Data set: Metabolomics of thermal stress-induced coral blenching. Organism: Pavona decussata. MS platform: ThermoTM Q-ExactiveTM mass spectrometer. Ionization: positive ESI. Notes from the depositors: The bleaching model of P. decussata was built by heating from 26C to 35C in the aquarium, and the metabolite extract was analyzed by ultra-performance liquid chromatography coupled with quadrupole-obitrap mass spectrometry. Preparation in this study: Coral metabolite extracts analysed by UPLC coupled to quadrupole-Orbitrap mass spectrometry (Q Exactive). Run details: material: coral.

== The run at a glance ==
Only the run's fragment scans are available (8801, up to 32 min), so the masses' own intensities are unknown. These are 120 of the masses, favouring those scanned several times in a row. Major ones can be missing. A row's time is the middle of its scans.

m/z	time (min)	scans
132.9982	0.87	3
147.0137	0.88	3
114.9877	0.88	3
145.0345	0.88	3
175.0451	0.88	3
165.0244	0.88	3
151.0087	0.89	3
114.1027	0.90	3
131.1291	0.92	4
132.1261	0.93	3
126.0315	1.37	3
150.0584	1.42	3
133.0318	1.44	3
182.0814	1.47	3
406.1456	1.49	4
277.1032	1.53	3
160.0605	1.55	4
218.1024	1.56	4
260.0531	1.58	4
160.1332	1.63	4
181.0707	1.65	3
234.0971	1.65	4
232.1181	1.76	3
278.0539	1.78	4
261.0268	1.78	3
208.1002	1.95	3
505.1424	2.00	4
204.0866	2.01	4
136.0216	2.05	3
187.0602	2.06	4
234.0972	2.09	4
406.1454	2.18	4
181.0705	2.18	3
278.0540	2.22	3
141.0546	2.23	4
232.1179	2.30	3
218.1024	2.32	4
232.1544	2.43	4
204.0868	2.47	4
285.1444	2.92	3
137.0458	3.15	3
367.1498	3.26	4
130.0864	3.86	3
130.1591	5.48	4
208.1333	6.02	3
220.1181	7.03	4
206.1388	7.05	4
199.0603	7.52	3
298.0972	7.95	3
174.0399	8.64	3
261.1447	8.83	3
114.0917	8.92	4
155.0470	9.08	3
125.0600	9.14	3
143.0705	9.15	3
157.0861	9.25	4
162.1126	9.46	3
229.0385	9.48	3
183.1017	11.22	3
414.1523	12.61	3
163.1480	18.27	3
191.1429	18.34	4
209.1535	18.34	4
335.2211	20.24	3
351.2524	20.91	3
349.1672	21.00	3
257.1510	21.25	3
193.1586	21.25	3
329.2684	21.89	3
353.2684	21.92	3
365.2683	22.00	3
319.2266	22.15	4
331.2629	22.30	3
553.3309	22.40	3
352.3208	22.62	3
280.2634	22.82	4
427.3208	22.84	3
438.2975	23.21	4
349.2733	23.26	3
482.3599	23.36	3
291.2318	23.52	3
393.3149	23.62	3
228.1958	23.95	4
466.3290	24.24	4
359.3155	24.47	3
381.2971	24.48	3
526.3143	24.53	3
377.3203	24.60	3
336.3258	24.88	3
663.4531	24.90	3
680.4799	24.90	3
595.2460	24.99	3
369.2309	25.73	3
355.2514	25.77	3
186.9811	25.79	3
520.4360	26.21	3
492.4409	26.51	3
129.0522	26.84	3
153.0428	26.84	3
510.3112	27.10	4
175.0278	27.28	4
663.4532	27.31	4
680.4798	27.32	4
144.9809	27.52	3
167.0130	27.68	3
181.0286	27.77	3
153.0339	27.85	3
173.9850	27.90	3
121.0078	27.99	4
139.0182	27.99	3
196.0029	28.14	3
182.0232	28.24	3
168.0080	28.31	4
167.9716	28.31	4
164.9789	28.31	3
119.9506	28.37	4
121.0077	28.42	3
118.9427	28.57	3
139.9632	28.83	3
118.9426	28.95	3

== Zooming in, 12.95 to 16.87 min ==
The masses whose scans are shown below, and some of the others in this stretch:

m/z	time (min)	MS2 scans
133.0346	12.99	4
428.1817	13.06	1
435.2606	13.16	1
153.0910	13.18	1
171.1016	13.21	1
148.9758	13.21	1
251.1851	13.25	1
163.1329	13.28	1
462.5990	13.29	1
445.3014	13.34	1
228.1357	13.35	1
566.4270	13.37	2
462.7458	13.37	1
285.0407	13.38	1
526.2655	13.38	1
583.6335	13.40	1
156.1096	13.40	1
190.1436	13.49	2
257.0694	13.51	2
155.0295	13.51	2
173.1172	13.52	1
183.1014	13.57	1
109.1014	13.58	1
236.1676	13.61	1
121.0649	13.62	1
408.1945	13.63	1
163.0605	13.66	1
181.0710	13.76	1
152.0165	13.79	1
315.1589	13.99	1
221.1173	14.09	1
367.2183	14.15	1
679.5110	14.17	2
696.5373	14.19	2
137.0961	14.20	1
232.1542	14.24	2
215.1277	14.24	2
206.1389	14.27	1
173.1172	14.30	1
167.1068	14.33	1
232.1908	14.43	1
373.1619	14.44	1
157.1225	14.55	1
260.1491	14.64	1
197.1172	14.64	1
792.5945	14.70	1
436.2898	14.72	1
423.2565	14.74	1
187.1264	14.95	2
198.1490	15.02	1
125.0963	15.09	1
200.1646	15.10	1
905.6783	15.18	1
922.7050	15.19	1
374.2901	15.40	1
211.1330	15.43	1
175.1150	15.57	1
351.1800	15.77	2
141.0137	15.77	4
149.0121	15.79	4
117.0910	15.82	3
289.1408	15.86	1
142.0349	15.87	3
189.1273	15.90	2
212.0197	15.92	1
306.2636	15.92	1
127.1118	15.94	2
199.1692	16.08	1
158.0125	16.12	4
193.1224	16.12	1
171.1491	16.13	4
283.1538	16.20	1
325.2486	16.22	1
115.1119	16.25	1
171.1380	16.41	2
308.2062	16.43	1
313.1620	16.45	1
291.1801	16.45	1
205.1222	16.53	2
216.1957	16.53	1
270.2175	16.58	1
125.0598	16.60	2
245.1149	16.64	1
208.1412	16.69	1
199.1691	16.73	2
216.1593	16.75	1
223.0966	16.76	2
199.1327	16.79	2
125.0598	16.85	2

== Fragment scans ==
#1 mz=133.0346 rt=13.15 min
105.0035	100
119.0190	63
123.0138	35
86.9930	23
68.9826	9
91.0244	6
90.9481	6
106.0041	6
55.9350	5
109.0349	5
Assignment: Likely magnesium adduct ion: MgC3H9O4+. Confidence 0.97.

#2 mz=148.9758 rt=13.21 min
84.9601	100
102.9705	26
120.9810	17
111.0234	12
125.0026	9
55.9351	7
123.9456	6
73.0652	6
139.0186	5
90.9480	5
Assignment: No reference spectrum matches. No formula scored well. Mass differences fit CO to 120.9810, CH2O2 to 102.9705, CH2O2 + H2O to 84.9601.

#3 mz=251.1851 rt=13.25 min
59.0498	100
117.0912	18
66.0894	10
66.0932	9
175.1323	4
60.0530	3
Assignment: Tentatively Tetrapropylene glycol, CC(O)COC(C)COC(C)COC(C)CO (C12H26O5, [M+H]+). Confidence 0.52. Likely class: Organooxygen compounds.
Peak formulas, by exact mass:
  59.0498: C3H7O+
  117.0912: C6H13O2+
Ranked candidates for C12H26O5 [M+H]+:
  52% Tetrapropylene glycol, CC(O)COC(C)COC(C)COC(C)CO
  7% CC(O)COCC(C)OC(C)COCC(C)O
  6% 1-[2-[2-(2-hydroxypropoxy)propoxy]propoxy]propan-2-ol, CC(O)COCC(C)OCC(C)OCC(C)O
  4% 3-[3-[3-(3-hydroxypropoxy)propoxy]propoxy]propan-1-ol, OCCCOCCCOCCCOCCCO
  31% none of these

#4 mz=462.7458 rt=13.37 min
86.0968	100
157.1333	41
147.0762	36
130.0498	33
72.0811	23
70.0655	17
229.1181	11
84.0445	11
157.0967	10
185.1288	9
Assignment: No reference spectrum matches. No formula scored well. Fragments with one fitting formula: 147.0762 C5H11N2O3+, 130.0498 C5H8NO3+, 86.0968 C5H12N+, 84.0445 C4H6NO+, 72.0811 C4H10N+, 70.0655 C4H8N+. Often a marker: 86.0968 (leucine or isoleucine immonium), 70.0655 (proline immonium); isomers are possible.

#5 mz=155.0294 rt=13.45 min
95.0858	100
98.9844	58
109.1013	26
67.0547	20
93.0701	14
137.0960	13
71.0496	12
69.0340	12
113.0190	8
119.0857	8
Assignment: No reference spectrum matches. No formula scored well. Fragments with one fitting formula: 69.0340 C4H5O+, 67.0547 C5H7+.

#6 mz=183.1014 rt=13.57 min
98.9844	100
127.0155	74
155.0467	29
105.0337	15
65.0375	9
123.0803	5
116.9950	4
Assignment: Best ion formula, uncertain: C10H15O3+. This ion alone may not settle the call. Much of the strong signal is not assigned to this ion.

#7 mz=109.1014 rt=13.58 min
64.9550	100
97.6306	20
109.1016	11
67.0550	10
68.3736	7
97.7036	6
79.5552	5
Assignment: Composition C8H13+; not identified further. Possibly formed in the source. Much of the strong signal is not assigned to this ion.

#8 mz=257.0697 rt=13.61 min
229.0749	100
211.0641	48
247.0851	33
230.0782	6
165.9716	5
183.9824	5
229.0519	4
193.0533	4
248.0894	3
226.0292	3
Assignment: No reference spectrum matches. No formula scored well. Mass differences fit CO to 229.0749, CH2O2 to 211.0641.

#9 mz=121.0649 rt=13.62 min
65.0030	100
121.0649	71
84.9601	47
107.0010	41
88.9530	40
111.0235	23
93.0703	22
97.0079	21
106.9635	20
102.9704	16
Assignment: Composition C8H9O+; not identified further.

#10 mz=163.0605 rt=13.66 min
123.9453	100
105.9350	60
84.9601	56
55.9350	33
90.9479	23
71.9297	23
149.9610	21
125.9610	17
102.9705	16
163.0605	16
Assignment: Likely inorganic or metal-containing ion. Confidence 0.80.

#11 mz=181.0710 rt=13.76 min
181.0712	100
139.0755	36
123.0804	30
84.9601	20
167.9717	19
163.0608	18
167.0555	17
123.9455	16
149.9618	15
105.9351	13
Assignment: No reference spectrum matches. No formula scored well. Mass differences fit H2O to 163.0608. Fragments with one fitting formula: 163.0608 C6H11O5+. Often a marker: 163.0608 (hexose oxonium); isomers are possible.

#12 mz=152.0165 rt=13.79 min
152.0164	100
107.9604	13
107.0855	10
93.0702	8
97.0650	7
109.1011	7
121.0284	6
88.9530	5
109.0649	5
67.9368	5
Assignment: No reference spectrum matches. No formula scored well.

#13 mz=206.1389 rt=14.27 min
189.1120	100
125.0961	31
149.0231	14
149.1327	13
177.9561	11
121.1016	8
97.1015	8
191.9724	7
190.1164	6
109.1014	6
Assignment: Likely Azelaic acid, O=C(O)CCCCCCCC(=O)O (C9H16O4, [M+NH4]+). Confidence 0.71.
Peak formulas, by exact mass:
  97.1015: C7H13+
  109.1014: C8H13+
  125.0961: C8H13O+
  189.1120: C9H17O4+
Ranked candidates for C9H16O4 [M+NH4]+:
  71% Azelaic acid, O=C(O)CCCCCCCC(=O)O
  3% Nonate, CCCCCC(CC(=O)O)C(=O)O
  26% none of these

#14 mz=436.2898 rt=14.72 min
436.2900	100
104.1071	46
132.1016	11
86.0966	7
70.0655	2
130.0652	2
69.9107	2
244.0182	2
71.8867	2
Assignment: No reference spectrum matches. Ranked ion formulas (unconfirmed): C21H42NO8+ 0.79. Fragments with one fitting formula: 104.1071 C5H14NO+, 86.0966 C5H12N+, 70.0655 C4H8N+. Often a marker: 104.1071 (choline), 86.0966 (leucine or isoleucine immonium); isomers are possible.

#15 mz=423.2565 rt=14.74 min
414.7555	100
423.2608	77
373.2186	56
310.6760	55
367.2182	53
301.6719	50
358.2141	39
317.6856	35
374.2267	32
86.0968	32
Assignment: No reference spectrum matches. No formula scored well. Fragments with one fitting formula: 86.0968 C5H12N+. Often a marker: 86.0968 (leucine or isoleucine immonium); isomers are possible.

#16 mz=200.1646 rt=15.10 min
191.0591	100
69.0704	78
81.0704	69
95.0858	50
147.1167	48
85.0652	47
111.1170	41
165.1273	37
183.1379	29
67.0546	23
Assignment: Composition C11H22NO2+; not identified further. Confidence 0.98.
Peak formulas, by exact mass:
  67.0546: C5H7+
  69.0704: C5H9+
  81.0704: C6H9+
  85.0652: C5H9O+
  95.0858: C7H11+
  111.1170: C8H15+
  147.1167: C11H15+
  165.1273: C11H17O+
  183.1379: C11H19O2+

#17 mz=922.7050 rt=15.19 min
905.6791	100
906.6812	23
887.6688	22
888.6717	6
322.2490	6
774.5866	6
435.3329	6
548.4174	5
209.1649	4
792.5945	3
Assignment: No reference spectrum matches. No formula scored well. Mass differences fit NH3 to 905.6791, H2O + NH3 to 887.6688.

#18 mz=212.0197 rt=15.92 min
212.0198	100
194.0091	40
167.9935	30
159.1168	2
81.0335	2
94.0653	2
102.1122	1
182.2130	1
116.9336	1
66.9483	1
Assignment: Likely formula C9H9NOS2 ([M+H]+, ion C9H10NOS2+). Confidence 0.82.
Peak formulas, by exact mass:
  81.0335: C5H5O+
  167.9935: C7H6NS2+
  194.0091: C9H8NS2+
  212.0198: precursor
Ranked candidates for C9H9NOS2 [M+H]+:
  15% 2-(1,3-benzothiazol-2-ylsulfanyl)ethanol, OCCSc1nc2ccccc2s1
  85% none of these

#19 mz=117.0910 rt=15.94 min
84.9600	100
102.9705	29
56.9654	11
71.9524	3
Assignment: Best ion formula, uncertain: C6H13O2+. Much of the strong signal is not assigned to this ion.

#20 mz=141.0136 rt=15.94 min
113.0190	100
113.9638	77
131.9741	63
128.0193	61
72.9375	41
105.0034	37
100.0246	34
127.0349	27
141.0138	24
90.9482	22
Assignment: Likely inorganic or metal-containing ion. A better scan would help confirm this. Confidence 0.78.

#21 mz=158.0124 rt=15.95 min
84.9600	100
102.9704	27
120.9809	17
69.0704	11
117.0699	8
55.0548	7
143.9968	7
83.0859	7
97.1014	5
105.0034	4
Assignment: Likely calcium adduct ion: CaC4H8NO3+. Confidence 0.67.

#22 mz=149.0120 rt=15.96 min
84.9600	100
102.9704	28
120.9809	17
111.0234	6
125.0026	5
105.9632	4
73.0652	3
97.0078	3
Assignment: Likely calcium adduct ion: CaC3H9O4+. Confidence 0.72.

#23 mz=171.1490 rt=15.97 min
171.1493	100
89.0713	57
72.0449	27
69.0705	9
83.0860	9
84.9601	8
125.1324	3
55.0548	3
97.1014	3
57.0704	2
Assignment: Tentatively 3-Cyclohexyl-1,1-dimethylurea, CN(C)C(=O)NC1CCCCC1 (C9H18N2O, [M+H]+). Confidence 0.62.
Peak formulas, by exact mass:
  55.0548: C4H7+
  69.0705: C5H9+
  72.0449: C3H6NO+
  83.0860: C6H11+
  89.0713: C3H9N2O+
  97.1014: C7H13+
  171.1493: precursor
Ranked candidates for C9H18N2O [M+H]+:
  62% 3-Cyclohexyl-1,1-dimethylurea, CN(C)C(=O)NC1CCCCC1
  38% none of these

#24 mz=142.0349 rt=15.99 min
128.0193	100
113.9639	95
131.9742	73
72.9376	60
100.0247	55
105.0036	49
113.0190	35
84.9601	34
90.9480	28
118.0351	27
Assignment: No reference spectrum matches. No formula scored well. Mass differences fit C2H2O to 100.0247.

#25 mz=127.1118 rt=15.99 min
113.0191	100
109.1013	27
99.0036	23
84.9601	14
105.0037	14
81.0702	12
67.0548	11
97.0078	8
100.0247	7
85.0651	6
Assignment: Likely formula C8H14O ([M+H]+, ion C8H15O+). Much of the strong signal is not assigned to this ion.

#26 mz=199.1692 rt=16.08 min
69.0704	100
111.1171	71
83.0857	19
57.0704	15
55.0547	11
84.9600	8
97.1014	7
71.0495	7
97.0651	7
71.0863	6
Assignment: Likely formula C12H22O2 ([M+H]+, ion C12H23O2+). Confidence 0.85.
Peak formulas, by exact mass:
  55.0547: C4H7+
  57.0704: C4H9+
  69.0704: C5H9+
  71.0495: C4H7O+
  71.0863: C5H11+
  83.0857: C6H11+
  97.0651: C6H9O+
  97.1014: C7H13+
  111.1171: C8H15+

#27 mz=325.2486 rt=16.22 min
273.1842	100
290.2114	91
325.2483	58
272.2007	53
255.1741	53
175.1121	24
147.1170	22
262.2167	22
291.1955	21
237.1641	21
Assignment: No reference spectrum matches. No formula scored well. Mass differences fit H2O + NH3 to 290.2114. Fragments with one fitting formula: 147.1170 C11H15+.

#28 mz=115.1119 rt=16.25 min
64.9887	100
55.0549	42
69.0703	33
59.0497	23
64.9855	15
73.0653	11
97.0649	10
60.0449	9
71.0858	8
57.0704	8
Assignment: Likely formula C7H14O ([M+H]+, ion C7H15O+). Much of the strong signal is not assigned to this ion.

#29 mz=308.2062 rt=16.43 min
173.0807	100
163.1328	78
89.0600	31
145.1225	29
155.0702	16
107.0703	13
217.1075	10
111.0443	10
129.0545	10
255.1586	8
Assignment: Composition C14H30NO6+; not identified further. Confidence 1.00.
Peak formulas, by exact mass:
  89.0600: C4H9O2+
  107.0703: C4H11O3+
  111.0443: C6H7O2+
  129.0545: C6H9O3+
  145.1225: C8H17O2+
  155.0702: C8H11O3+
  163.1328: C8H19O3+
  255.1586: C14H23O4+

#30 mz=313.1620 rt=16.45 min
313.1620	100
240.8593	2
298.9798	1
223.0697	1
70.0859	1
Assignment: Composition C14H26NaO6+; not identified further. This ion alone may not settle the call.

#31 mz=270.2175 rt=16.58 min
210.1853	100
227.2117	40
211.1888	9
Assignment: Likely formula C14H27N3O2 ([M+H]+, ion C14H28N3O2+). Confidence 0.88.
Peak formulas, by exact mass:
  210.1853: C13H24NO+
  227.2117: C13H27N2O+

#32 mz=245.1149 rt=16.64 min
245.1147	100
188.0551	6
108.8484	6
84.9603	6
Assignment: Composition C13H18NaO3+; not identified further. This ion alone may not settle the call.

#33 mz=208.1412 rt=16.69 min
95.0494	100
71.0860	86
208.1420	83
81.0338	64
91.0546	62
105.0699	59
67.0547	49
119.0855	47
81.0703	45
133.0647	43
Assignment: Likely formula C13H20O3 ([M+H-H2O]+, ion C13H19O2+). The selected precursor is its M+1 isotope peak. Confidence 0.85.

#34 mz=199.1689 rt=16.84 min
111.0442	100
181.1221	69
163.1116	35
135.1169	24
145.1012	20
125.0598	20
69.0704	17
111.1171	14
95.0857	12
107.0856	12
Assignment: Likely formula C12H22O2 ([M+H]+, ion C12H23O2+). Much of the strong signal is not assigned to this ion.

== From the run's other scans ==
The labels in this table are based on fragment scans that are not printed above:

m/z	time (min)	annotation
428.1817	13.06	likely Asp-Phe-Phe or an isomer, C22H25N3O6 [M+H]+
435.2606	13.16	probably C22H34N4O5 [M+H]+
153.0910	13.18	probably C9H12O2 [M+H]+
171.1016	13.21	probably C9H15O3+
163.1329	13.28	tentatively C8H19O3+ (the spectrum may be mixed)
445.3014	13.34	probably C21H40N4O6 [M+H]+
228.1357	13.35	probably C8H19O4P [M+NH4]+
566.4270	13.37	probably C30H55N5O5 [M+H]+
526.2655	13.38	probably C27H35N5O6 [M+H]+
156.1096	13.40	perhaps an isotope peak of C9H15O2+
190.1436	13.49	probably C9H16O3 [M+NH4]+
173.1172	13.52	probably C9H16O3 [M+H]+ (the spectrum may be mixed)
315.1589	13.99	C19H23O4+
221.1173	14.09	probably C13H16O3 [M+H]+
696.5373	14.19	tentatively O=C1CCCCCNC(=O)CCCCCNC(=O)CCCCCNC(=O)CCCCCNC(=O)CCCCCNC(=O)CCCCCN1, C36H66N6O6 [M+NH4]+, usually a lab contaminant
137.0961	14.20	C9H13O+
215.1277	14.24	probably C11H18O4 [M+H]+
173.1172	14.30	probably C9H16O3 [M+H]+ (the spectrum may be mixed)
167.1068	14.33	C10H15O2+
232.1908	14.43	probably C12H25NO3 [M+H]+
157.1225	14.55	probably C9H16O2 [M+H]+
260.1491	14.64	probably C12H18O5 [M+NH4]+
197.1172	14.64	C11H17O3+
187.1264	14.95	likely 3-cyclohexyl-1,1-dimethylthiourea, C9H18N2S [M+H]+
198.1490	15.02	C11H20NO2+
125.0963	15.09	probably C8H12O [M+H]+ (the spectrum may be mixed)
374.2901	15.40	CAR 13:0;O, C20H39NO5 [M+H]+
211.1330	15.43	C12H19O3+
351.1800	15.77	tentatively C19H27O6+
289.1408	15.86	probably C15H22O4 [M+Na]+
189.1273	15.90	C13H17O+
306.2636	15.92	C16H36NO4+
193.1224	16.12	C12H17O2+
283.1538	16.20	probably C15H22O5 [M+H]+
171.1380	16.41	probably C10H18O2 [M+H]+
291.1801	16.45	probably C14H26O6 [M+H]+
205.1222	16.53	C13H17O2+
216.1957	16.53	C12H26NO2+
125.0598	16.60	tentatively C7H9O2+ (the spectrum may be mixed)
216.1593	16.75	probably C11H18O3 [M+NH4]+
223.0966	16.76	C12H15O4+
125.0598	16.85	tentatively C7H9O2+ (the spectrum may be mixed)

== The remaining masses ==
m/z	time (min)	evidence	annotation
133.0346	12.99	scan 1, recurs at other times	probably a magnesium adduct ion (perhaps background, or a peak's tail)
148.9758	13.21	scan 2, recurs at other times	unlabelled (perhaps background, or a peak's tail)
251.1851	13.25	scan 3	tentatively Tetrapropylene glycol, C12H26O5 [M+H]+, usually a lab contaminant
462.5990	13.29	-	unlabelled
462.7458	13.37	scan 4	unlabelled
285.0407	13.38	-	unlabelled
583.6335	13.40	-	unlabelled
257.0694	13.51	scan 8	unlabelled
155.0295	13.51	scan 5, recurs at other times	unlabelled (perhaps background, or a peak's tail)
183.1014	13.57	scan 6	tentatively C10H15O3+ (the spectrum may be mixed)
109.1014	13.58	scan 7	probably C8H13+ (the spectrum may be mixed)
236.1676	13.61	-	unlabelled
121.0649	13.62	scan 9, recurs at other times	probably C8H9O+ (perhaps background, or a peak's tail)
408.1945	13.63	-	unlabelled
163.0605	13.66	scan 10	probably an inorganic or metal-containing ion
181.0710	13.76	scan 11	unlabelled
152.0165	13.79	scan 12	unlabelled
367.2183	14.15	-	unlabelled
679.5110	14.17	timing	probably [M+H]+ of the molecule that gives 696.5373 (C36H66N6O6), usually a lab contaminant
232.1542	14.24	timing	probably [M+NH4]+ of the molecule that gives 215.1277 (C11H18O4)
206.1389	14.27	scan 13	likely Azelaic acid, C9H16O4 [M+NH4]+
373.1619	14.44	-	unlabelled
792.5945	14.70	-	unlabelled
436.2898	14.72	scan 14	unlabelled
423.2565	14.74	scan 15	unlabelled
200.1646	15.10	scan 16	C11H22NO2+
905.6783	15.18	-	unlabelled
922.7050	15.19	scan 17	unlabelled
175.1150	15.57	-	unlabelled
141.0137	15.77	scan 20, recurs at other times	probably an inorganic or metal-containing ion (perhaps background, or a peak's tail)
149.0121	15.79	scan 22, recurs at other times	probably a calcium adduct ion (perhaps background, or a peak's tail)
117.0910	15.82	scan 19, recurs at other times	tentatively C6H13O2+ (the spectrum may be mixed) (perhaps background, or a peak's tail)
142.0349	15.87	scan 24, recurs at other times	unlabelled (perhaps background, or a peak's tail)
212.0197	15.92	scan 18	probably C9H9NOS2 [M+H]+
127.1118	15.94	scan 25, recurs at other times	probably C8H14O [M+H]+ (the spectrum may be mixed) (perhaps background, or a peak's tail)
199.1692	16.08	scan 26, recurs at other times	probably C12H22O2 [M+H]+ (perhaps background, or a peak's tail)
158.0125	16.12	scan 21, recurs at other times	probably a calcium adduct ion (perhaps background, or a peak's tail)
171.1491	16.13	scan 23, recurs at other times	tentatively 3-Cyclohexyl-1,1-dimethylurea, C9H18N2O [M+H]+ (perhaps background, or a peak's tail)
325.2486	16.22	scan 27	unlabelled
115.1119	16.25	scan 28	probably C7H14O [M+H]+ (the spectrum may be mixed)
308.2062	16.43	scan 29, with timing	probably [M+NH4]+ of the molecule that gives 291.1801 (C14H26O6)
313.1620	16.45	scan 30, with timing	probably [M+Na]+ of the molecule that gives 291.1801 (C14H26O6)
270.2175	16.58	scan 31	probably C14H27N3O2 [M+H]+
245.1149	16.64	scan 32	probably C13H18NaO3+
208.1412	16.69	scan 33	perhaps an isotope peak of C13H19O2+
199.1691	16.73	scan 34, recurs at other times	probably C12H22O2 [M+H]+ (the spectrum may be mixed) (perhaps background, or a peak's tail)
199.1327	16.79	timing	probably [M+H]+ of the molecule that gives 216.1593 (C11H18O3)

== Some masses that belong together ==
- At 14.19 min, 2 masses probably come from one molecule, tentatively O=C1CCCCCNC(=O)CCCCCNC(=O)CCCCCNC(=O)CCCCCNC(=O)CCCCCNC(=O)CCCCCN1 (C36H66N6O6), usually a lab contaminant: 696.5373 [M+NH4]+ and 679.5110 [M+H]+.
- At 14.24 min, 2 masses probably come from one molecule, C11H18O4: 215.1277 [M+H]+ and 232.1542 [M+NH4]+.
- At 16.45 min, 3 masses probably come from one molecule, C14H26O6: 291.1801 [M+H]+, 313.1620 [M+Na]+ and 308.2062 [M+NH4]+.
- At 16.75 min, 2 masses probably come from one molecule, C11H18O3: 216.1593 [M+NH4]+ and 199.1327 [M+H]+.